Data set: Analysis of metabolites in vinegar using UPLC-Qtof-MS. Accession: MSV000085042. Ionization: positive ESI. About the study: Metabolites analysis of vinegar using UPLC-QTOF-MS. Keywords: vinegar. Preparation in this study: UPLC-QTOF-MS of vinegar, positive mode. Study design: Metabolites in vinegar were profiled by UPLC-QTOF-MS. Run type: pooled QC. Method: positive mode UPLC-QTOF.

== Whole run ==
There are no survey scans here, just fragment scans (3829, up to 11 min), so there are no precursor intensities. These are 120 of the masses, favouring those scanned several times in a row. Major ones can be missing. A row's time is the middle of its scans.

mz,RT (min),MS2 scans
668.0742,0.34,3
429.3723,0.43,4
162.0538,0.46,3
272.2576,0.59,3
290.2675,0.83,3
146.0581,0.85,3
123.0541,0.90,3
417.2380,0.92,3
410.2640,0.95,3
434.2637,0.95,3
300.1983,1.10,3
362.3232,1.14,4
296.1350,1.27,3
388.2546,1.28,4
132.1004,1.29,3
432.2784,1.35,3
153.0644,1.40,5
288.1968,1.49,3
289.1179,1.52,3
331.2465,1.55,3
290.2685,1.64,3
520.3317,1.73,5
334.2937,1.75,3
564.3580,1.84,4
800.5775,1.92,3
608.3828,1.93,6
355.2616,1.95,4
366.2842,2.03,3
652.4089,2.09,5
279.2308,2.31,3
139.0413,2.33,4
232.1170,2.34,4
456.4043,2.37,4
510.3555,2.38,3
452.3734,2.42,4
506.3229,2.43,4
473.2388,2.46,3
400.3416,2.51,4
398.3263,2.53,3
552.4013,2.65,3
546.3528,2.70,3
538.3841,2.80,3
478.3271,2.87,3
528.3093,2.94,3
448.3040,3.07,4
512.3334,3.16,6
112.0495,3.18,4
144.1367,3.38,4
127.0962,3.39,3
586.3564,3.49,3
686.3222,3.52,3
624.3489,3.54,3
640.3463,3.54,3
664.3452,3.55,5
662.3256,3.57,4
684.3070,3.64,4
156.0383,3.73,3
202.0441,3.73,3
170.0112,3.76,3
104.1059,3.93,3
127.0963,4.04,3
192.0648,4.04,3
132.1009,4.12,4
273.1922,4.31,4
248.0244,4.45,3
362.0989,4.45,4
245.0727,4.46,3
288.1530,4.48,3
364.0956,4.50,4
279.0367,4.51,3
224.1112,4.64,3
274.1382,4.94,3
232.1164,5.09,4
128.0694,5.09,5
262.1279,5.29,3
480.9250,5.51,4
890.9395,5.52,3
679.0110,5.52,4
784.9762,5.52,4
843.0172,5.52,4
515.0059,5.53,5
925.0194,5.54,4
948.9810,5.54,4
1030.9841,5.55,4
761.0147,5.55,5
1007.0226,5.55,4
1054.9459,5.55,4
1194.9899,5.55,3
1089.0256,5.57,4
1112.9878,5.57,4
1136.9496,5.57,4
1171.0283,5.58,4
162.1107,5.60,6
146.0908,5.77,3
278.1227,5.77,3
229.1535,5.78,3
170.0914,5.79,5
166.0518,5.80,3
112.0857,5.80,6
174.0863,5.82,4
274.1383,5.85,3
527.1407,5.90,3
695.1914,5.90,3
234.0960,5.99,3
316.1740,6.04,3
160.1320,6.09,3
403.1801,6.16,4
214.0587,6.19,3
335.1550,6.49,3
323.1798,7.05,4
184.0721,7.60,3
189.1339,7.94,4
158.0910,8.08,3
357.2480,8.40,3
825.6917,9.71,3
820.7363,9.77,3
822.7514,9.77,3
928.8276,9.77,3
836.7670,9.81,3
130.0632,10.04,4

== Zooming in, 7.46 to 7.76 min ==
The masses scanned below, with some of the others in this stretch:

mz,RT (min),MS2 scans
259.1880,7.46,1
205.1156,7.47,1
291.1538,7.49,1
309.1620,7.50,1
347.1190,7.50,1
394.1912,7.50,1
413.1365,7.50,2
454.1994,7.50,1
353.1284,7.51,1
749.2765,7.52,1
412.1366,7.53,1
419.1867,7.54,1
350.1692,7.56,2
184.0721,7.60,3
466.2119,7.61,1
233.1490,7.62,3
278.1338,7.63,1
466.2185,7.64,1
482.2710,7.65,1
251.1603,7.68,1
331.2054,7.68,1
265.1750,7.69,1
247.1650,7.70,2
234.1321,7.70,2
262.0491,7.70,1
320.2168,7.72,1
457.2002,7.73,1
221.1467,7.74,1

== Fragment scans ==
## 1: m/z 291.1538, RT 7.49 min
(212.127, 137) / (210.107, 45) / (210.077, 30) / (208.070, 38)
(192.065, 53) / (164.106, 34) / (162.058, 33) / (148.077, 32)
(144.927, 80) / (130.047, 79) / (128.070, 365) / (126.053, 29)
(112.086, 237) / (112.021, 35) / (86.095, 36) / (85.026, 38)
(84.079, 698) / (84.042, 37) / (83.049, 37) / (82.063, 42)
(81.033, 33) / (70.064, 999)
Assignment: Composition C12H23N2O6+; not identified further. This ion alone may not settle the call.
Peak formulas, by exact mass:
m/z 70.064 C4H8N+
m/z 82.063 C5H8N+
m/z 84.079 C5H10N+
m/z 128.070 C6H10NO2+ (loss of C6H13NO4)
m/z 192.065 C10H10NO3+
m/z 212.127 C11H18NO3+ (loss of CH5NO3)

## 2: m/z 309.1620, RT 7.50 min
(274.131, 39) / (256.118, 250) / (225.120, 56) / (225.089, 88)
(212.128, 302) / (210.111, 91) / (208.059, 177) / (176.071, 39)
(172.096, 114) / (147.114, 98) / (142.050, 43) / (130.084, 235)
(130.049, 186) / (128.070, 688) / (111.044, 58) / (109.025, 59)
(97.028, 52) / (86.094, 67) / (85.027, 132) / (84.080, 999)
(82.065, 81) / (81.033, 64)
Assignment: Tentatively fructosyl-lysine, NC(CCCCNCC(=O)C(O)C(O)C(O)CO)C(=O)O (C12H24N2O7, [M+H]+). Class: Carboxylic acids and derivatives.
Peak formulas, by exact mass:
m/z 81.033 C5H5O+
m/z 82.065 C5H8N+
m/z 84.080 C5H10N+
m/z 85.027 C4H5O2+
m/z 86.094 C5H12N+
m/z 97.028 C5H5O2+
m/z 111.044 C6H7O2+
m/z 128.070 C6H10NO2+ (loss of C6H15NO5)
m/z 130.049 C5H8NO3+ (loss of C7H17NO4)
m/z 130.084 C6H12NO2+ (loss of C6H13NO5)
m/z 142.050 C6H8NO3+
m/z 147.114 C6H15N2O2+ (loss of C6H10O5)
m/z 172.096 C8H14NO3+ (loss of C4H11NO4)
m/z 210.111 C11H16NO3+
m/z 212.128 C11H18NO3+
m/z 225.089 C10H13N2O4+
m/z 256.118 C12H18NO5+ (loss of 2 H2O + NH3)
Candidates for C12H24N2O7 [M+H]+, with the chance of each:
fructosyl-lysine, NC(CCCCNCC(=O)C(O)C(O)C(O)CO)C(=O)O: 0.50
NC(CCCCNC(C=O)C(O)C(O)C(O)CO)C(=O)O: 0.09
NC(CCCCNC1OC(CO)C(O)C(O)C1O)C(=O)O: 0.07
NC(CCCCNC1(CO)OC(CO)C(O)C1O)C(=O)O: 0.03
Glucoselysine, NC(CCCCNC1C(O)OC(CO)C(O)C1O)C(=O)O: 0.03
something else: 0.28

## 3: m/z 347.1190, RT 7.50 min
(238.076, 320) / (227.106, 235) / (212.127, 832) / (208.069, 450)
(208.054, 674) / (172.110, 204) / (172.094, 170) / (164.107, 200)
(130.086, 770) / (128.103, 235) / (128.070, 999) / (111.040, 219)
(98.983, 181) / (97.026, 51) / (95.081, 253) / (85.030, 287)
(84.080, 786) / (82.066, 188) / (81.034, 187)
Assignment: Comes out with scan 2, and the two masses fit one molecule, C12H24N2O7, as [M+H]+ there and [M+K]+ here. That would make the ion C12H24KN2O7+.
Peak formulas, by exact mass:
m/z 81.034 C5H5O+
m/z 82.066 C5H8N+
m/z 84.080 C5H10N+
m/z 85.030 C4H5O2+
m/z 98.983 C2H4KO2+
m/z 128.070 C6H10NO2+
m/z 130.086 C6H12NO2+
m/z 164.107 C10H14NO+
m/z 172.110 C12H14N+
m/z 212.127 C11H18NO3+
m/z 227.106 C10H20KO3+ (loss of C2H4N2O4)

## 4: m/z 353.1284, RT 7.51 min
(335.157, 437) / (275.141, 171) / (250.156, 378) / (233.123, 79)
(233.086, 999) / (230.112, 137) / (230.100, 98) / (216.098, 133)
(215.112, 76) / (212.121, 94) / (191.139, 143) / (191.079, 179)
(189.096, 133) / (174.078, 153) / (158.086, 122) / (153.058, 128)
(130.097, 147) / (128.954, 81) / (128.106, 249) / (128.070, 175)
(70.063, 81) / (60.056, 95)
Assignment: Appears at about the same time as scan 2, and the two masses fit one molecule, C12H24N2O7, as [M+H]+ there and [M+2Na-H]+ here. Without that clue: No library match. No confident formula. Neutral losses: C6H10O5 to 191.079. Fragments with one fitting formula: 70.063 C4H8N+.

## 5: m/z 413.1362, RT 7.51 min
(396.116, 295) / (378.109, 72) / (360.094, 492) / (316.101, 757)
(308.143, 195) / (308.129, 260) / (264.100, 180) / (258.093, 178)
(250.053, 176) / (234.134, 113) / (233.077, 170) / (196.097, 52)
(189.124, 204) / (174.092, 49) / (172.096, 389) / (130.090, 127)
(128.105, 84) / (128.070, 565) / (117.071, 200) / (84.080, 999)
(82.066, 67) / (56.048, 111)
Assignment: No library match. No confident formula. Neutral losses: C6H12O6 to 233.077. Fragments with one fitting formula: 84.080 C5H10N+, 82.066 C5H8N+, 56.048 C3H6N+.

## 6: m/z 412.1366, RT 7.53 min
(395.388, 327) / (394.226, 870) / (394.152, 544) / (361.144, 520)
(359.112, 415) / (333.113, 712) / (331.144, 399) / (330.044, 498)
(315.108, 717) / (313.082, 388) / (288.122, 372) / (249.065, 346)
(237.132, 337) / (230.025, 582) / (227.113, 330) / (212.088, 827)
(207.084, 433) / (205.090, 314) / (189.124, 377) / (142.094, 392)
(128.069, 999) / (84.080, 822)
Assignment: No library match. No confident formula. Fragments with one fitting formula: 84.080 C5H10N+.

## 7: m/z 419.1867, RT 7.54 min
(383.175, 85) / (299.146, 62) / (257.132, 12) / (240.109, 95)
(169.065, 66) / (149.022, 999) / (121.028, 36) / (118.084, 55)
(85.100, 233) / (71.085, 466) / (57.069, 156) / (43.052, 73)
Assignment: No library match. No confident formula. Fragments with one fitting formula: 118.084 C5H12NO2+, 85.100 C6H13+, 71.085 C5H11+, 57.069 C4H9+.

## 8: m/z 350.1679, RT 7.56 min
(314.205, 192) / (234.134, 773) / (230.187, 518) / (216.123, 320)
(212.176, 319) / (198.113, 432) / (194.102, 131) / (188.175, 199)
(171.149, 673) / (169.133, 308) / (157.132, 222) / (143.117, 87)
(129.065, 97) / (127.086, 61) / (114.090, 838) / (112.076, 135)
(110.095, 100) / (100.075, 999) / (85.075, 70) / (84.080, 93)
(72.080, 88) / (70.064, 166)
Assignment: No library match. Candidate ion formulas, none certain: C17H24N3O5+, score 0.15. Fragments with one fitting formula: 85.075 C4H9N2+, 84.080 C5H10N+, 72.080 C4H10N+, 70.064 C4H8N+.

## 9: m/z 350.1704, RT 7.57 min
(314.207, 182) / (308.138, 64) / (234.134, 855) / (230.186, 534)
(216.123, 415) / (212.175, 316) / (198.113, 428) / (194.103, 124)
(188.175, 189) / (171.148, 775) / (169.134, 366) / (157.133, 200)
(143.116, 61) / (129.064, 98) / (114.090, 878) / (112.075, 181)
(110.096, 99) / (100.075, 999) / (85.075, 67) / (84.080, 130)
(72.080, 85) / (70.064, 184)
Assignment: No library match. Candidate ion formulas, none certain: C17H24N3O5+, score 0.11. Fragments with one fitting formula: 85.075 C4H9N2+, 84.080 C5H10N+, 72.080 C4H10N+, 70.064 C4H8N+.

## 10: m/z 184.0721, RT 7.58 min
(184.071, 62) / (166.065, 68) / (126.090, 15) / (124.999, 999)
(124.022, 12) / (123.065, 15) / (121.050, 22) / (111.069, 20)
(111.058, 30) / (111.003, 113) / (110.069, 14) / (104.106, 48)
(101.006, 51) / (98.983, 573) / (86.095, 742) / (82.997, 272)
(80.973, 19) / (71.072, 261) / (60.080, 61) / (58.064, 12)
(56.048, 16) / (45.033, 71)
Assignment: Composition C5H15NO4P+; not identified further.
Peak formulas, by exact mass:
m/z 45.033 C2H5O+ (loss of C3H10NO3P)
m/z 60.080 C3H10N+ (loss of C2H5O4P)
m/z 86.095 C5H12N+ (loss of H3PO4)
m/z 98.983 H4O4P+ (loss of C5H11N)
m/z 104.106 C5H14NO+ (loss of HPO3)
m/z 124.999 C2H6O4P+ (loss of C3H9N)
m/z 184.071 C5H15NO4P+ precursor

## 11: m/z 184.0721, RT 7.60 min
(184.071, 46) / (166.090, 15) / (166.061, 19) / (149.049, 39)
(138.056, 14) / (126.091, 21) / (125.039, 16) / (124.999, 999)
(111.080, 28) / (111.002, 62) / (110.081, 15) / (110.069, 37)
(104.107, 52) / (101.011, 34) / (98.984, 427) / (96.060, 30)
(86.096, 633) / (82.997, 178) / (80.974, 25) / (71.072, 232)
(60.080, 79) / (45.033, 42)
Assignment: Composition C5H15NO4P+; not identified further.
Peak formulas, by exact mass:
m/z 45.033 C2H5O+ (loss of C3H10NO3P)
m/z 60.080 C3H10N+ (loss of C2H5O4P)
m/z 86.096 C5H12N+ (loss of H3PO4)
m/z 98.984 H4O4P+ (loss of C5H11N)
m/z 104.107 C5H14NO+ (loss of HPO3)
m/z 124.999 C2H6O4P+ (loss of C3H9N)
m/z 184.071 C5H15NO4P+ precursor

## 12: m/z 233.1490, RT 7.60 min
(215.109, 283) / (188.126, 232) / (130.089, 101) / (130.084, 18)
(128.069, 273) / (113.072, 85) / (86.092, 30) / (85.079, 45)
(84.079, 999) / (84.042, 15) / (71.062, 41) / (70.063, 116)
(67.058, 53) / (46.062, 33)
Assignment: Ion C10H21N2O4+, likely [M+H]+ of C10H20N2O4; structure open.
Peak formulas, by exact mass:
m/z 84.079 C5H10N+ (loss of C5H11NO4)
m/z 113.072 C5H9N2O+ (loss of C5H12O3)
m/z 128.069 C6H10NO2+ (loss of C4H11NO2)
m/z 188.126 C9H18NO3+ (loss of CH3NO)

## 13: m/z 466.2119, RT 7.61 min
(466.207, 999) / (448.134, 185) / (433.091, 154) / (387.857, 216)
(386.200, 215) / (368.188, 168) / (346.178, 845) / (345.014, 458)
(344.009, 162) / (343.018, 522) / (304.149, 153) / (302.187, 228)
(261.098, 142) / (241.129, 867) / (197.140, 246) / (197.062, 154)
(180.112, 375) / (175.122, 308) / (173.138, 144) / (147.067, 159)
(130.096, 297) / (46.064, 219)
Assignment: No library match. No confident formula. Fragments with one fitting formula: 46.064 C2H8N+.

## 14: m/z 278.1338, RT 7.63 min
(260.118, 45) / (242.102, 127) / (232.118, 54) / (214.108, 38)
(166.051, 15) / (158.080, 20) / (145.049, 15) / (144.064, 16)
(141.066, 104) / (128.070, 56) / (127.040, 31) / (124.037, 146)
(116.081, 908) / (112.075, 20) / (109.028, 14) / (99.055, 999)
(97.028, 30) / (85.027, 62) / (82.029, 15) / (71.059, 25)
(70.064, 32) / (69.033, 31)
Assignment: Ion C10H20N3O6+, likely [M+H]+ of C10H19N3O6; structure open.
Peak formulas, by exact mass:
m/z 85.027 C4H5O2+ (loss of C6H15N3O4)
m/z 99.055 C4H7N2O+ (loss of C6H13NO5)
m/z 116.081 C4H10N3O+ (loss of C6H10O5)
m/z 124.037 C6H6NO2+
m/z 128.070 C6H10NO2+ (loss of C4H10N2O4)
m/z 141.066 C6H9N2O2+ (loss of C4H11NO4)

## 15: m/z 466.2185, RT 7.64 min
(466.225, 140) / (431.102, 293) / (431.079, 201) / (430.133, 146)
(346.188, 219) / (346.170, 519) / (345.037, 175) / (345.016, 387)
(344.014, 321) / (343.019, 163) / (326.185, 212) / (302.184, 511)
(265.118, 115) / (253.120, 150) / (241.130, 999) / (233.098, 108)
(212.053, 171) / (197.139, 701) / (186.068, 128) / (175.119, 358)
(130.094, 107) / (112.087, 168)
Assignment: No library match. No confident formula.

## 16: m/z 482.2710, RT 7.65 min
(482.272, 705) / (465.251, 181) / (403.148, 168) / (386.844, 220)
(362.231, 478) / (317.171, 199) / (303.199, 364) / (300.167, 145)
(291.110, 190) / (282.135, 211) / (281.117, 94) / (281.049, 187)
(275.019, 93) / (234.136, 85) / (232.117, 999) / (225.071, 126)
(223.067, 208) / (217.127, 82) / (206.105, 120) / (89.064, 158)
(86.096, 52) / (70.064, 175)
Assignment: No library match. No confident formula. Fragments with one fitting formula: 86.096 C5H12N+, 70.064 C4H8N+.

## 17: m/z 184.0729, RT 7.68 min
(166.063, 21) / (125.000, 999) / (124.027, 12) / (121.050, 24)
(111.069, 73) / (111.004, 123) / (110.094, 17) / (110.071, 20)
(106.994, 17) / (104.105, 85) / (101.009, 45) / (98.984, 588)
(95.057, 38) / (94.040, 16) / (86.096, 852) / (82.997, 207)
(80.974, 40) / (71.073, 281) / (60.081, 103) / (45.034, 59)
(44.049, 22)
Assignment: Composition C5H15NO4P+; not identified further.
Peak formulas, by exact mass:
m/z 45.034 C2H5O+ (loss of C3H10NO3P)
m/z 60.081 C3H10N+ (loss of C2H5O4P)
m/z 86.096 C5H12N+ (loss of H3PO4)
m/z 98.984 H4O4P+ (loss of C5H11N)
m/z 104.105 C5H14NO+ (loss of HPO3)
m/z 125.000 C2H6O4P+ (loss of C3H9N)

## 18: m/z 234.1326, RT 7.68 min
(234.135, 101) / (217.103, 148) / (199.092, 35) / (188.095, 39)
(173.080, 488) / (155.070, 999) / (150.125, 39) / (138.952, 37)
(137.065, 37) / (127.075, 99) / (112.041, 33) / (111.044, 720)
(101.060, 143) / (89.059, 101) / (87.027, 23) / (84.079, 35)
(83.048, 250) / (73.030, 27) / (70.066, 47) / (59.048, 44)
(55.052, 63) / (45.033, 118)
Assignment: Ion formula probably C10H20NO5+.
Peak formulas, by exact mass:
m/z 45.033 C2H5O+ (loss of C8H15NO4)
m/z 55.052 C4H7+ (loss of C6H13NO5)
m/z 59.048 C3H7O+ (loss of C7H13NO4)
m/z 70.066 C4H8N+ (loss of C6H12O5)
m/z 83.048 C5H7O+ (loss of C5H13NO4)
m/z 89.059 C4H9O2+ (loss of C6H11NO3)
m/z 101.060 C5H9O2+ (loss of C5H11NO3)
m/z 111.044 C6H7O2+
m/z 127.075 C7H11O2+ (loss of C3H9NO3)
m/z 155.070 C8H11O3+
m/z 173.080 C8H13O4+ (loss of C2H7NO)
m/z 234.135 C10H20NO5+ precursor

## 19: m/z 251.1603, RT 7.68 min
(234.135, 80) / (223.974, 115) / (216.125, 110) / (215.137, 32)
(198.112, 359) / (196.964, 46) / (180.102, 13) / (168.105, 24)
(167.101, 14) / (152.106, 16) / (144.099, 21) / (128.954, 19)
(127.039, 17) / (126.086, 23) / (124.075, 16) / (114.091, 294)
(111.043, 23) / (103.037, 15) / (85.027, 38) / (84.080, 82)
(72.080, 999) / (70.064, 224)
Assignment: Ion C10H23N2O5+, likely [M+H]+ of C10H22N2O5; structure open. Class: Organooxygen compounds.
Peak formulas, by exact mass:
m/z 70.064 C4H8N+ (loss of C6H15NO5)
m/z 72.080 C4H10N+ (loss of C6H13NO5)
m/z 84.080 C5H10N+ (loss of C5H13NO5)
m/z 114.091 C6H12NO+ (loss of C4H11NO4)
m/z 198.112 C10H16NO3+ (loss of 2 H2O + NH3)
m/z 234.135 C10H20NO5+ (loss of NH3)
Candidates for C10H22N2O5 [M+H]+, with the chance of each:
NCCCCNCC(=O)C(O)C(O)C(O)CO (in silico): 0.05
NCCCCNC1C(O)OC(CO)C(O)C1O (in silico): 0.04
NCCCCNCC1(O)OC(CO)C(O)C1O (in silico): 0.04
NCCCCNC(C=O)C(O)C(O)C(O)CO (in silico): 0.03
something else: 0.84

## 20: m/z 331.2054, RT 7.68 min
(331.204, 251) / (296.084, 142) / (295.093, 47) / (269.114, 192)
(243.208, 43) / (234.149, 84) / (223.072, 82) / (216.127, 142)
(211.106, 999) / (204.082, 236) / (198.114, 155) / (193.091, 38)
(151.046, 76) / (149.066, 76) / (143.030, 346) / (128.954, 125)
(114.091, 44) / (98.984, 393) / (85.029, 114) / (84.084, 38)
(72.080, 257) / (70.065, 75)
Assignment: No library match. No confident formula. Fragments with one fitting formula: 85.029 C4H5O2+, 72.080 C4H10N+, 70.065 C4H8N+.

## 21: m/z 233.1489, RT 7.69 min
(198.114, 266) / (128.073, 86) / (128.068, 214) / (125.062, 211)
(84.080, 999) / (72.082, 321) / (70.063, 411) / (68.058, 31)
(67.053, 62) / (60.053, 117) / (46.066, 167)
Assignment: Ion C10H21N2O4+, likely [M+H]+ of C10H20N2O4; structure open. Class: Carboxylic acids and derivatives. A better scan would help confirm this.
Peak formulas, by exact mass:
m/z 46.066 C2H8N+ (loss of C8H13NO4)
m/z 67.053 C5H7+ (loss of C5H14N2O4)
m/z 70.063 C4H8N+ (loss of C6H13NO4)
m/z 72.082 C4H10N+ (loss of C6H11NO4)
m/z 84.080 C5H10N+ (loss of C5H11NO4)
m/z 128.068 C6H10NO2+ (loss of C4H11NO2)
m/z 198.114 C10H16NO3+ (loss of H2O + NH3)

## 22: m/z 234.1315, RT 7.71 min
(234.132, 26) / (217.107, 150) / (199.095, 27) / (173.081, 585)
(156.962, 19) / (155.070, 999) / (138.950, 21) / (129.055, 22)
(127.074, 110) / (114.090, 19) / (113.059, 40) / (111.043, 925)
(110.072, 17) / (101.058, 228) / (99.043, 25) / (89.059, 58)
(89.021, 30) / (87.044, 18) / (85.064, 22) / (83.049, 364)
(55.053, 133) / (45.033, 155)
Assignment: Appears at about the same time as scan 19, and the two masses fit one molecule, C10H22N2O5, as [M+H]+ there and [M+H-NH3]+ here. The ion is then C10H20NO5+.
Peak formulas, by exact mass:
m/z 45.033 C2H5O+ (loss of C8H15NO4)
m/z 55.053 C4H7+ (loss of C6H13NO5)
m/z 83.049 C5H7O+ (loss of C5H13NO4)
m/z 89.059 C4H9O2+ (loss of C6H11NO3)
m/z 101.058 C5H9O2+ (loss of C5H11NO3)
m/z 111.043 C6H7O2+
m/z 127.074 C7H11O2+ (loss of C3H9NO3)
m/z 155.070 C8H11O3+
m/z 173.081 C8H13O4+ (loss of C2H7NO)
m/z 217.107 C10H17O5+ (loss of NH3)
m/z 234.132 C10H20NO5+ precursor

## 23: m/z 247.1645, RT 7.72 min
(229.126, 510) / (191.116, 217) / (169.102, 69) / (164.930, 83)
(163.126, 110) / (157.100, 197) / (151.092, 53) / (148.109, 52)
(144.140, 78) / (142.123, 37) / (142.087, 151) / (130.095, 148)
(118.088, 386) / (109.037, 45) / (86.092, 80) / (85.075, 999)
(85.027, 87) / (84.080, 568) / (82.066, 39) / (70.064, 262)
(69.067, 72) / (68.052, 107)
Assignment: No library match. No confident formula. Fragments with one fitting formula: 85.075 C4H9N2+, 84.080 C5H10N+, 70.064 C4H8N+.

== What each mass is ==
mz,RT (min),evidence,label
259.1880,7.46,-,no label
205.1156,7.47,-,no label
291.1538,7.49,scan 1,probably C12H23N2O6+
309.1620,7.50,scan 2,"tentatively fructosyl-lysine, C12H24N2O7 [M+H]+"
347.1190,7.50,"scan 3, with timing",probably [M+K]+ of the molecule that gives 309.1620 (tentatively fructosyl-lysine)
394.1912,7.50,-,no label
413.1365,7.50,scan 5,no label
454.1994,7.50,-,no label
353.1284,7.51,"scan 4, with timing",probably [M+2Na-H]+ of the molecule that gives 309.1620 (tentatively fructosyl-lysine)
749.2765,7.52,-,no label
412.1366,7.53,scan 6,no label
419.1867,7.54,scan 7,no label
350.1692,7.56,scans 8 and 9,no label
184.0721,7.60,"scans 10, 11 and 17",C5H15NO4P+
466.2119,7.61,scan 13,no label
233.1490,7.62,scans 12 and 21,probably C10H20N2O4 [M+H]+
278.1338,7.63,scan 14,probably C10H19N3O6 [M+H]+
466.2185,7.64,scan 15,no label
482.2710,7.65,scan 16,no label
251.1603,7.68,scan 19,probably C10H22N2O5 [M+H]+
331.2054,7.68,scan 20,no label
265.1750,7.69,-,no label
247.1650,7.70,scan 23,no label
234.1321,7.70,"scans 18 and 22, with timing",probably [M+H-NH3]+ of the molecule that gives 251.1603 (C10H22N2O5)
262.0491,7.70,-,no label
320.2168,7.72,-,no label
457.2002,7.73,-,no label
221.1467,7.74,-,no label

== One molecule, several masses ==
- At 7.50 min, 3 masses probably come from one molecule, tentatively fructosyl-lysine (C12H24N2O7): 309.1620 [M+H]+, 347.1190 [M+K]+ and 353.1284 [M+2Na-H]+.
- At 7.68 min, 2 masses probably come from one molecule, C10H22N2O5: 251.1603 [M+H]+ and 234.1321 [M+H-NH3]+.